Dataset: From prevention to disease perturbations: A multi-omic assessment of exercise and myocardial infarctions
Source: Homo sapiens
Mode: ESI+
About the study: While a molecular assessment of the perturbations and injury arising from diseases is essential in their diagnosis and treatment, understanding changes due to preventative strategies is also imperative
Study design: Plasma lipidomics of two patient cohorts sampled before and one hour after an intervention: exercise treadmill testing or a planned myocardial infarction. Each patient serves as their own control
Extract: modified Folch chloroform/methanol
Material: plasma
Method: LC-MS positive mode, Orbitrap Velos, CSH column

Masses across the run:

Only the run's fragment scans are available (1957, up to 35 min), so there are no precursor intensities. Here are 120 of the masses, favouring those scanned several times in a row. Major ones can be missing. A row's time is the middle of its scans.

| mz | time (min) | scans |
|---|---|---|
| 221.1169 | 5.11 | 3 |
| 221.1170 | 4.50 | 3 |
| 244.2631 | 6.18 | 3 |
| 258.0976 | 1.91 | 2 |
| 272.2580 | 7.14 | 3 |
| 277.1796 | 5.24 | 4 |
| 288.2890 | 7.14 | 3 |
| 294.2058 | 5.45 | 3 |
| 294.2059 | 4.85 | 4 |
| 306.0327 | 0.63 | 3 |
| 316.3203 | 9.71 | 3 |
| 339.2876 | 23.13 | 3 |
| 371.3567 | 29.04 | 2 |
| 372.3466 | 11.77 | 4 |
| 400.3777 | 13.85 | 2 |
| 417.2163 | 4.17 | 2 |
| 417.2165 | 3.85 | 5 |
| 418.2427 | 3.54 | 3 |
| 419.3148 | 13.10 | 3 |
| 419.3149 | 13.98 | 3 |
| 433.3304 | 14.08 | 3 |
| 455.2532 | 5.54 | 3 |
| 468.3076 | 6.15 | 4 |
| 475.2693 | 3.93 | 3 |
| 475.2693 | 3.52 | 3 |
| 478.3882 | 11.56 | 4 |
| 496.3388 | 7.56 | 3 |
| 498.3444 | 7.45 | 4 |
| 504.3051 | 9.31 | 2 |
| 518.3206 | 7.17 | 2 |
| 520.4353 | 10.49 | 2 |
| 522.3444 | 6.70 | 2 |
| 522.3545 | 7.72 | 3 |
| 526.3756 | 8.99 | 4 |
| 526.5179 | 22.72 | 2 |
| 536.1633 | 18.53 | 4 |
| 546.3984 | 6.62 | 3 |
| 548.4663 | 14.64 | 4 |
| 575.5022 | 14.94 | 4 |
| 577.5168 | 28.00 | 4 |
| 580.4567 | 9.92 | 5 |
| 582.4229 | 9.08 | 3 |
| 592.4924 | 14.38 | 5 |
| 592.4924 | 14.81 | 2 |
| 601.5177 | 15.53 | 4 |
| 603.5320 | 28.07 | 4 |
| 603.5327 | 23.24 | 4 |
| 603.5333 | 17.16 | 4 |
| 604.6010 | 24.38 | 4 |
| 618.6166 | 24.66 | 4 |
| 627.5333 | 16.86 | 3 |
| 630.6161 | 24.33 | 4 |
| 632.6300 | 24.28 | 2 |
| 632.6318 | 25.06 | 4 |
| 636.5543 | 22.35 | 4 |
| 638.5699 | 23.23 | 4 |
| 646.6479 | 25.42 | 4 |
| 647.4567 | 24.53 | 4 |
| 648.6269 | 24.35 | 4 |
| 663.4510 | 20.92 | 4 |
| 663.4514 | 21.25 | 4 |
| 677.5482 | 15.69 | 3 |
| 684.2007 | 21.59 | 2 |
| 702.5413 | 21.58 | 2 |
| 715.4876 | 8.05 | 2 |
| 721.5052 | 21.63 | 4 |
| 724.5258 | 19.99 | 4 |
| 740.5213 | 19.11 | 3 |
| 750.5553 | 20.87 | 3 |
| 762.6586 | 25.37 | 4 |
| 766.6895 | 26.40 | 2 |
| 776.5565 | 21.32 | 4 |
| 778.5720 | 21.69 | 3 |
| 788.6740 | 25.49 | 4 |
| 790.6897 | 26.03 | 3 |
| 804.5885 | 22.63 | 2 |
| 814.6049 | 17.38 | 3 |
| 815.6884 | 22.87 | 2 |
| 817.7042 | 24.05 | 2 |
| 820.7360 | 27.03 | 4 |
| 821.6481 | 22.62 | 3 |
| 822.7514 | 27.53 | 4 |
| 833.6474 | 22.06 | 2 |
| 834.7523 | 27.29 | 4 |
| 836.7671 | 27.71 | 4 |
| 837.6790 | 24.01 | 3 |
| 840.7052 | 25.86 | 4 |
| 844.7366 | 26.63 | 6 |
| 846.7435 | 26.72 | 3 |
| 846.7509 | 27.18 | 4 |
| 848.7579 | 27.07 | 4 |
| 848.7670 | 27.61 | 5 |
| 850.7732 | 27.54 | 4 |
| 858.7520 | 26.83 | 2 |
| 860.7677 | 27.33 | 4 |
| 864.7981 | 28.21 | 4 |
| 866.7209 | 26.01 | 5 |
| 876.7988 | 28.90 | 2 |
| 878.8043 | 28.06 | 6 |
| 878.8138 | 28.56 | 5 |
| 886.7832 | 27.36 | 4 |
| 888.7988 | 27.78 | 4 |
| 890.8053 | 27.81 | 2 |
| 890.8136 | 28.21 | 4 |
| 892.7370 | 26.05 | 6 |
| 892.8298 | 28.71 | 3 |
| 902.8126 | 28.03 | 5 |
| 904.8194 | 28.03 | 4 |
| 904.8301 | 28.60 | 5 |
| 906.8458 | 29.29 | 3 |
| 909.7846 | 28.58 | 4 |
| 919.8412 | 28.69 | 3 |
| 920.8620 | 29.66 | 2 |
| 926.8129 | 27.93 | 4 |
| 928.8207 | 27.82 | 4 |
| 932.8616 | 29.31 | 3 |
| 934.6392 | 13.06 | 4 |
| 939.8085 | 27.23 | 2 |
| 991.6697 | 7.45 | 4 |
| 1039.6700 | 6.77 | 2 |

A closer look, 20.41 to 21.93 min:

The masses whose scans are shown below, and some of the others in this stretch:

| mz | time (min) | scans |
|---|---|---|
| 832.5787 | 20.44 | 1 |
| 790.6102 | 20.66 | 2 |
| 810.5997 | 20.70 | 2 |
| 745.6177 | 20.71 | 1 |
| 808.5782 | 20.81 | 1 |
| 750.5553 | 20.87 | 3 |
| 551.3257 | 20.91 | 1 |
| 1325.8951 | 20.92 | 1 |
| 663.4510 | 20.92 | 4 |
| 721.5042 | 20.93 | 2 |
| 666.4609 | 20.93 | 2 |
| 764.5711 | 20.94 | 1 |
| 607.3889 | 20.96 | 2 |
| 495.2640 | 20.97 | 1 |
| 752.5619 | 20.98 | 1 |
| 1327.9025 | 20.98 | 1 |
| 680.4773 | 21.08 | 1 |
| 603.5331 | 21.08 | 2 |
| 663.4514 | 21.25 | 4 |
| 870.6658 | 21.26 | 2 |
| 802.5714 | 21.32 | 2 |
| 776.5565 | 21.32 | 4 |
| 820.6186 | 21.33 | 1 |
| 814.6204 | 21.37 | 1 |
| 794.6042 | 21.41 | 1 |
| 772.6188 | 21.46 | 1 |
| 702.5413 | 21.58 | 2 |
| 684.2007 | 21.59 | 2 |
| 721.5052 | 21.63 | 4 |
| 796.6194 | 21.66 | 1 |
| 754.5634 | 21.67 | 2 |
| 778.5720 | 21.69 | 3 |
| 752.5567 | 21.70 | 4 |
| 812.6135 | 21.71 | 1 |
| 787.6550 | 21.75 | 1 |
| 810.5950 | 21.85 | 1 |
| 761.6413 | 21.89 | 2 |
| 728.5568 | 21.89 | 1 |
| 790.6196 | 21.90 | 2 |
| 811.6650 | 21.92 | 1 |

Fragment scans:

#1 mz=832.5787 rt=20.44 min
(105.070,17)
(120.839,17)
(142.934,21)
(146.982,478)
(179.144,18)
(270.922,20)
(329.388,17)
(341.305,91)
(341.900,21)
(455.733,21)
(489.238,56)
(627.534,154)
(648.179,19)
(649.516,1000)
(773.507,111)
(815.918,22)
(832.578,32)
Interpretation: Tentatively the lipid PC 38:4 (C46H84NO8P, [M+Na]+).
Peak formulas, by exact mass: m/z 146.982 C2H5NaO4P+; m/z 341.305 C21H41O3+; m/z 489.238 C25H39NaO6P+; m/z 773.507 C43H75NaO8P+ loss of C3H9N; m/z 832.578 precursor

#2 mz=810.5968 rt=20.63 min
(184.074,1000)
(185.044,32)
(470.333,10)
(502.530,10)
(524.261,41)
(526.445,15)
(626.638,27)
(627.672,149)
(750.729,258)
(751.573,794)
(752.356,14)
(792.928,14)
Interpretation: [M+H]+ of PC 38:4, C46H84NO8P (rule-based lipid annotation).

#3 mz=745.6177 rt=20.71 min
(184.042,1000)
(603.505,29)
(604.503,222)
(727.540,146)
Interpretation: Tentative composition C42H86N2O6P+. A better scan would help confirm this.

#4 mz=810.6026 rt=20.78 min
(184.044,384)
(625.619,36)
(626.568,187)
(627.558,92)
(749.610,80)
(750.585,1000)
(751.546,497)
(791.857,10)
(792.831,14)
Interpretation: Tentative composition C46H85NO8P+.

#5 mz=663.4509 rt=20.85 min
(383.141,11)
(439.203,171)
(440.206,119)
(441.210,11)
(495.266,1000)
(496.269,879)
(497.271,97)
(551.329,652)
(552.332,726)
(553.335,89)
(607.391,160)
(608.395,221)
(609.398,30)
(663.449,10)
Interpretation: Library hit: Tris(2,4-di-tert-butylphenyl)phosphate; C42H63O4P; [M+H]+; CC(C)(C)c1ccc(OP(=O)(Oc2ccc(C(C)(C)C)cc2C(C)(C)C)Oc2ccc(C(C)(C)C)cc2C(C)(C)C)c(C(C)(C)C)c1. Compound class: Organic acids and derivatives / Organic phosphoric acids and derivatives.
Peak formulas, by exact mass: m/z 383.141 C22H24O4P+; m/z 439.203 C26H32O4P+; m/z 495.266 C30H40O4P+ loss of C12H24; m/z 551.329 C34H48O4P+ loss of C8H16; m/z 607.391 C38H56O4P+ loss of C4H8; m/z 663.449 precursor

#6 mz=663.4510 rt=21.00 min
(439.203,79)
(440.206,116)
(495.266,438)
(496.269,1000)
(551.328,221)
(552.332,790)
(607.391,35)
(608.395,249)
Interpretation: Likely Tris(2,4-di-tert-butylphenyl)phosphate, CC(C)(C)c1ccc(OP(=O)(Oc2ccc(C(C)(C)C)cc2C(C)(C)C)Oc2ccc(C(C)(C)C)cc2C(C)(C)C)c(C(C)(C)C)c1 (C42H63O4P, [M+H]+).

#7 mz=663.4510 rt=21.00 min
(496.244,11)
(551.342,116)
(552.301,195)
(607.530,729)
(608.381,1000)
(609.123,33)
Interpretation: Ion formula C42H64O4P+; adduct and structure open. A better scan would help confirm this. Much of the strong signal is not assigned to this ion.

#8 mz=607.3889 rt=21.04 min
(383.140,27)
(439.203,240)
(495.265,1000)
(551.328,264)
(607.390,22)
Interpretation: Ion C38H56O4P+, likely [M+H]+ of C38H55O4P; structure open. Likely class: Organic phosphoric acids and derivatives.
Possible structures for C38H55O4P [M+H]+ (probability): CC(C)(C)c1ccc(OP(=O)(Oc2ccc(C(C)(C)C)cc2C(C)(C)C)Oc2ccc(C(C)(C)C)cc2C(C)(C)C)cc1 (in silico) (16%); (2-tert-butylphenyl) bis(2,4-ditert-butylphenyl) phosphate, CC(C)(C)c1ccc(OP(=O)(Oc2ccccc2C(C)(C)C)Oc2ccc(C(C)(C)C)cc2C(C)(C)C)c(C(C)(C)C)c1 (4%); none of these (80%)
Peak formulas, by exact mass: m/z 439.203 C26H32O4P+ loss of C12H24; m/z 495.265 C30H40O4P+ loss of C8H16; m/z 551.328 C34H48O4P+ loss of C4H8; m/z 607.390 precursor

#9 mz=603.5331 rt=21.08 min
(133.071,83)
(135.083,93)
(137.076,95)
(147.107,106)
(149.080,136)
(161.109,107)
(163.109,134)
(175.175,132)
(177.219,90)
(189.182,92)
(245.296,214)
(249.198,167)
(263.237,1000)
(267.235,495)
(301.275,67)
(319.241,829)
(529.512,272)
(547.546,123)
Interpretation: Tentative composition C39H71O4+.
Peak formulas, by exact mass: m/z 149.080 C6H13O4+; m/z 263.237 C18H31O+; m/z 319.241 C24H31+; m/z 547.546 C37H71O2+ loss of C2O2

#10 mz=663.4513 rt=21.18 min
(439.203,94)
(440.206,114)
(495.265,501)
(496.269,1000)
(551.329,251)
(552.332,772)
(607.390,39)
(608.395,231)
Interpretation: Likely Tris(2,4-di-tert-butylphenyl)phosphate, CC(C)(C)c1ccc(OP(=O)(Oc2ccc(C(C)(C)C)cc2C(C)(C)C)Oc2ccc(C(C)(C)C)cc2C(C)(C)C)c(C(C)(C)C)c1 (C42H63O4P, [M+H]+).

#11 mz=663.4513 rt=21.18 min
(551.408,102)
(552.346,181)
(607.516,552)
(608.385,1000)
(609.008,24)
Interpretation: Ion formula C42H64O4P+; adduct and structure open. A better scan would help confirm this. Much of the strong signal is not assigned to this ion.

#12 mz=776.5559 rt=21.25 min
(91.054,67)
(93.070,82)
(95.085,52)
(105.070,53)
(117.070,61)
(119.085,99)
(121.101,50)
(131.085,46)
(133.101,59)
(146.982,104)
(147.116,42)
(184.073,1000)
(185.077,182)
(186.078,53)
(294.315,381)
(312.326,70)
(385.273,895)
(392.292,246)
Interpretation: Ion formula C45H79NO7P+; adduct and structure open. Likely class: Glycerophospholipids.
Peak formulas, by exact mass: m/z 91.054 C7H7+; m/z 93.070 C7H9+; m/z 95.085 C7H11+; m/z 105.070 C8H9+; m/z 117.070 C9H9+; m/z 119.085 C9H11+; m/z 121.101 C9H13+; m/z 131.085 C10H11+; m/z 133.101 C10H13+; m/z 147.116 C11H15+; m/z 184.073 C5H15NO4P+; m/z 294.315 C20H40N+; m/z 312.326 C20H42NO+; m/z 385.273 C25H37O3+; m/z 392.292 C20H43NO4P+

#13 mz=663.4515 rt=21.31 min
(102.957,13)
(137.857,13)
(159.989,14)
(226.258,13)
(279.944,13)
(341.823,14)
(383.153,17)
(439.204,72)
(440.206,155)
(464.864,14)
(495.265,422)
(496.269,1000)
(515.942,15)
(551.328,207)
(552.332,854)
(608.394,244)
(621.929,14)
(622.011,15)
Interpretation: Likely Tris(2,4-di-tert-butylphenyl)phosphate, CC(C)(C)c1ccc(OP(=O)(Oc2ccc(C(C)(C)C)cc2C(C)(C)C)Oc2ccc(C(C)(C)C)cc2C(C)(C)C)c(C(C)(C)C)c1 (C42H63O4P, [M+H]+).

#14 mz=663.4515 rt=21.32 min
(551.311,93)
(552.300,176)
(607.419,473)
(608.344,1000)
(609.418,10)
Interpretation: Ion formula C42H64O4P+; adduct and structure open. A better scan would help confirm this. Much of the strong signal is not assigned to this ion.

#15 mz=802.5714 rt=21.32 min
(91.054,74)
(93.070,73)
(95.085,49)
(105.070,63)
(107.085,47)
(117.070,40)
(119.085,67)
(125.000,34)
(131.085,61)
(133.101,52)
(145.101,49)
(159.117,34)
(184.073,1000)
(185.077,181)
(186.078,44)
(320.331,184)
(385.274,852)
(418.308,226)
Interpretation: Ion formula C47H81NO7P+; adduct and structure open. Likely class: Glycerophospholipids.
Peak formulas, by exact mass: m/z 91.054 C7H7+; m/z 93.070 C7H9+; m/z 95.085 C7H11+; m/z 105.070 C8H9+; m/z 107.085 C8H11+; m/z 117.070 C9H9+; m/z 119.085 C9H11+; m/z 131.085 C10H11+; m/z 133.101 C10H13+; m/z 145.101 C11H13+; m/z 184.073 C5H15NO4P+; m/z 320.331 C22H42N+; m/z 385.274 C25H37O3+; m/z 418.308 C22H45NO4P+

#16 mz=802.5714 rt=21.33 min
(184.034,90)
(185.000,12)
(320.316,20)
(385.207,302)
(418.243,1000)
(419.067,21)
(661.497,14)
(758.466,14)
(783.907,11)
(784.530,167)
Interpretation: Tentatively the lipid PE 42:6 (C47H82NO8P, [M+H-H2O]+).

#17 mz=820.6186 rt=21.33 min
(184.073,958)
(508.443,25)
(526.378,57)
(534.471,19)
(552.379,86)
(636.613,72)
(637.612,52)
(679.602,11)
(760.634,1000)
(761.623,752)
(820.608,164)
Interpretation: ether phosphatidylcholine; PC O-40:6; C48H86NO7P; [M+H]+.
Peak formulas, by exact mass: m/z 184.073 C5H15NO4P+; m/z 552.379 C31H55NO5P+; m/z 637.612 C41H81O4+ loss of C7H6NO3P; m/z 761.623 C47H86O5P+ loss of CHNO2

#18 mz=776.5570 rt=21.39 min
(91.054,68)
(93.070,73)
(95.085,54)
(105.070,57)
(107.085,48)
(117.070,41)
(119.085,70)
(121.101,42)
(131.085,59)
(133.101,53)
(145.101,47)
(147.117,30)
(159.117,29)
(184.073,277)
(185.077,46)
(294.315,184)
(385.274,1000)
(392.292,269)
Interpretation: Ion formula C45H79NO7P+; adduct and structure open. Likely class: Glycerophospholipids.
Peak formulas, by exact mass: m/z 91.054 C7H7+; m/z 93.070 C7H9+; m/z 95.085 C7H11+; m/z 105.070 C8H9+; m/z 107.085 C8H11+; m/z 117.070 C9H9+; m/z 119.085 C9H11+; m/z 121.101 C9H13+; m/z 131.085 C10H11+; m/z 133.101 C10H13+; m/z 145.101 C11H13+; m/z 184.073 C5H15NO4P+; m/z 294.315 C20H40N+; m/z 385.274 C25H37O3+; m/z 392.292 C20H43NO4P+

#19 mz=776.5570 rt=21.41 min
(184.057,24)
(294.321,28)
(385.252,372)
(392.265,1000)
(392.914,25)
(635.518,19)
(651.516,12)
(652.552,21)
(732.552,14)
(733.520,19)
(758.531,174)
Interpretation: Tentative composition C45H79NO7P+. A better scan would help confirm this.

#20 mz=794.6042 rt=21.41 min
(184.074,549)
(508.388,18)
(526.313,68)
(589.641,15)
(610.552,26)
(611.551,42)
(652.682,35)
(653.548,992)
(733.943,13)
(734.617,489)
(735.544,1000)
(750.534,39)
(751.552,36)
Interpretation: Level 3: PC O-38:5 | C46H84NO7P | [M+H]+.
Peak formulas, by exact mass: m/z 184.074 C5H15NO4P+; m/z 611.551 C38H76O3P+ loss of C8H9NO4

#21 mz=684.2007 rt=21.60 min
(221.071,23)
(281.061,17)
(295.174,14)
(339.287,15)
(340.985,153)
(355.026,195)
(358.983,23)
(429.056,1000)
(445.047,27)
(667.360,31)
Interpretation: Likely siloxane background ion. A better scan would help confirm this.

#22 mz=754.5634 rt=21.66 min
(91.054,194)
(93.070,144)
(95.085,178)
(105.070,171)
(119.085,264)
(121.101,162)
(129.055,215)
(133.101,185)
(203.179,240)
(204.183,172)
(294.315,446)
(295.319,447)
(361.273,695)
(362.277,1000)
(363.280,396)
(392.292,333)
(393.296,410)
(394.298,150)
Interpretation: Small ions: 133.101 C10H13+, 129.055 C6H9O3+, 121.101 C9H13+, 119.085 C9H11+, 105.070 C8H9+, 95.085 C7H11+, 93.070 C7H9+, 91.054 C7H7+. Often a marker: 91.054 (benzyl or tropylium); isomers are possible.

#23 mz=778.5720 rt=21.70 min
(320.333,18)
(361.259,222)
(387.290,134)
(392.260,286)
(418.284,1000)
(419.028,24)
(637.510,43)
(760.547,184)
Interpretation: Tentative composition C45H81NO7P+. Likely class: Glycerophospholipids.
Peak formulas, by exact mass: m/z 387.290 C25H39O3+; m/z 392.260 C26H34NO2+

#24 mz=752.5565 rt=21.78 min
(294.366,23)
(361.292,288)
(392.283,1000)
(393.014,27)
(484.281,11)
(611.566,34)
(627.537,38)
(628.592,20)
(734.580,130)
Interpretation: Tentatively the lipid PE 38:3 (C43H80NO8P, [M+H-H2O]+).

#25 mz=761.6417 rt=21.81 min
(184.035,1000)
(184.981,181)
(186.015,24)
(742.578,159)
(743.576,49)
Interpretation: Tentative composition C43H88N2O6P+. The selected precursor is its M+2 isotope peak.

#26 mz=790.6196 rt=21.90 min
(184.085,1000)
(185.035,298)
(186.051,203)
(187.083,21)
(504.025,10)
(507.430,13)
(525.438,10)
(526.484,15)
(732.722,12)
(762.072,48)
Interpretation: Tentative composition C44H87NO8P+. The selected precursor is its M+2 isotope peak.

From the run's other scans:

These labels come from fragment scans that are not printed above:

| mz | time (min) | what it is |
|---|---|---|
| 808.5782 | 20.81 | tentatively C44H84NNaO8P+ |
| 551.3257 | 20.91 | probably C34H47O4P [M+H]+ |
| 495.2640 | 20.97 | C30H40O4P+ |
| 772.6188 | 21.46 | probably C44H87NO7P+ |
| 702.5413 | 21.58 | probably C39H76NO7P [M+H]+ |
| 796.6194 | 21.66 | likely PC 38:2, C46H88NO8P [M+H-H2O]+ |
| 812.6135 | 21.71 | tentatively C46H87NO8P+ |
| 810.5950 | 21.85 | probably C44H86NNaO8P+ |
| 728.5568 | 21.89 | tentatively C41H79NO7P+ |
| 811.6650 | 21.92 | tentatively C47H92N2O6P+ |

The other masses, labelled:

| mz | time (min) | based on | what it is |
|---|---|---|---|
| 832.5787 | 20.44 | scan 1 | tentatively PC 38:4, C46H84NO8P [M+Na]+ |
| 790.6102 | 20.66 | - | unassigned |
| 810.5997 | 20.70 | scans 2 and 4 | PC 38:4, C46H84NO8P [M+H]+ |
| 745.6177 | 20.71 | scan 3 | tentatively C42H86N2O6P+ |
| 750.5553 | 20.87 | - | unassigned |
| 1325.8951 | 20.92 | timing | probably [2M+H]+ of the molecule that gives 663.4510 (putatively Tris(2,4-di-tert-butylphenyl)phosphate), usually a lab contaminant |
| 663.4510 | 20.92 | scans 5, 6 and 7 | putatively Tris(2,4-di-tert-butylphenyl)phosphate, C42H63O4P [M+H]+, usually a lab contaminant |
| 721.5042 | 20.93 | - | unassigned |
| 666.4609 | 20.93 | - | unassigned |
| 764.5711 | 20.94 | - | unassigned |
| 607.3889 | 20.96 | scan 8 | probably C38H55O4P [M+H]+ |
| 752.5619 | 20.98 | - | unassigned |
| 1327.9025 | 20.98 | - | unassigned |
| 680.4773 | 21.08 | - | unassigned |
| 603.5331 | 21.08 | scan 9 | tentatively C39H71O4+ |
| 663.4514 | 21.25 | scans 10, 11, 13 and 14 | likely Tris(2,4-di-tert-butylphenyl)phosphate, C42H63O4P [M+H]+, usually a lab contaminant |
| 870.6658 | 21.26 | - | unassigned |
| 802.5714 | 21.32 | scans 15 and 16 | tentatively PE 42:6, C47H82NO8P [M+H-H2O]+ |
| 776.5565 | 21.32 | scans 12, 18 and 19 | C45H79NO7P+ |
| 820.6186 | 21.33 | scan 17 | PC O-40:6, C48H86NO7P [M+H]+ |
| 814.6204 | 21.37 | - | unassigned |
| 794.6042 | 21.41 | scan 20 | PC O-38:5, C46H84NO7P [M+H]+ |
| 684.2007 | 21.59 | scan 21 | probably a siloxane background ion |
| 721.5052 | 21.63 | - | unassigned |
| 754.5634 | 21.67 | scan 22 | unassigned |
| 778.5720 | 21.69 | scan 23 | tentatively C45H81NO7P+ |
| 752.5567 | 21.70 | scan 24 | tentatively PE 38:3, C43H80NO8P [M+H-H2O]+ |
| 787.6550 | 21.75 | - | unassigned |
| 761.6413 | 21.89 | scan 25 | perhaps an isotope peak of C43H88N2O6P+ |
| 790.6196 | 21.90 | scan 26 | perhaps an isotope peak of C44H87NO8P+ |

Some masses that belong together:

- At 20.92 min, 2 masses probably come from one molecule, putatively Tris(2,4-di-tert-butylphenyl)phosphate (C42H63O4P), usually a lab contaminant: 663.4510 [M+H]+ and 1325.8951 [2M+H]+.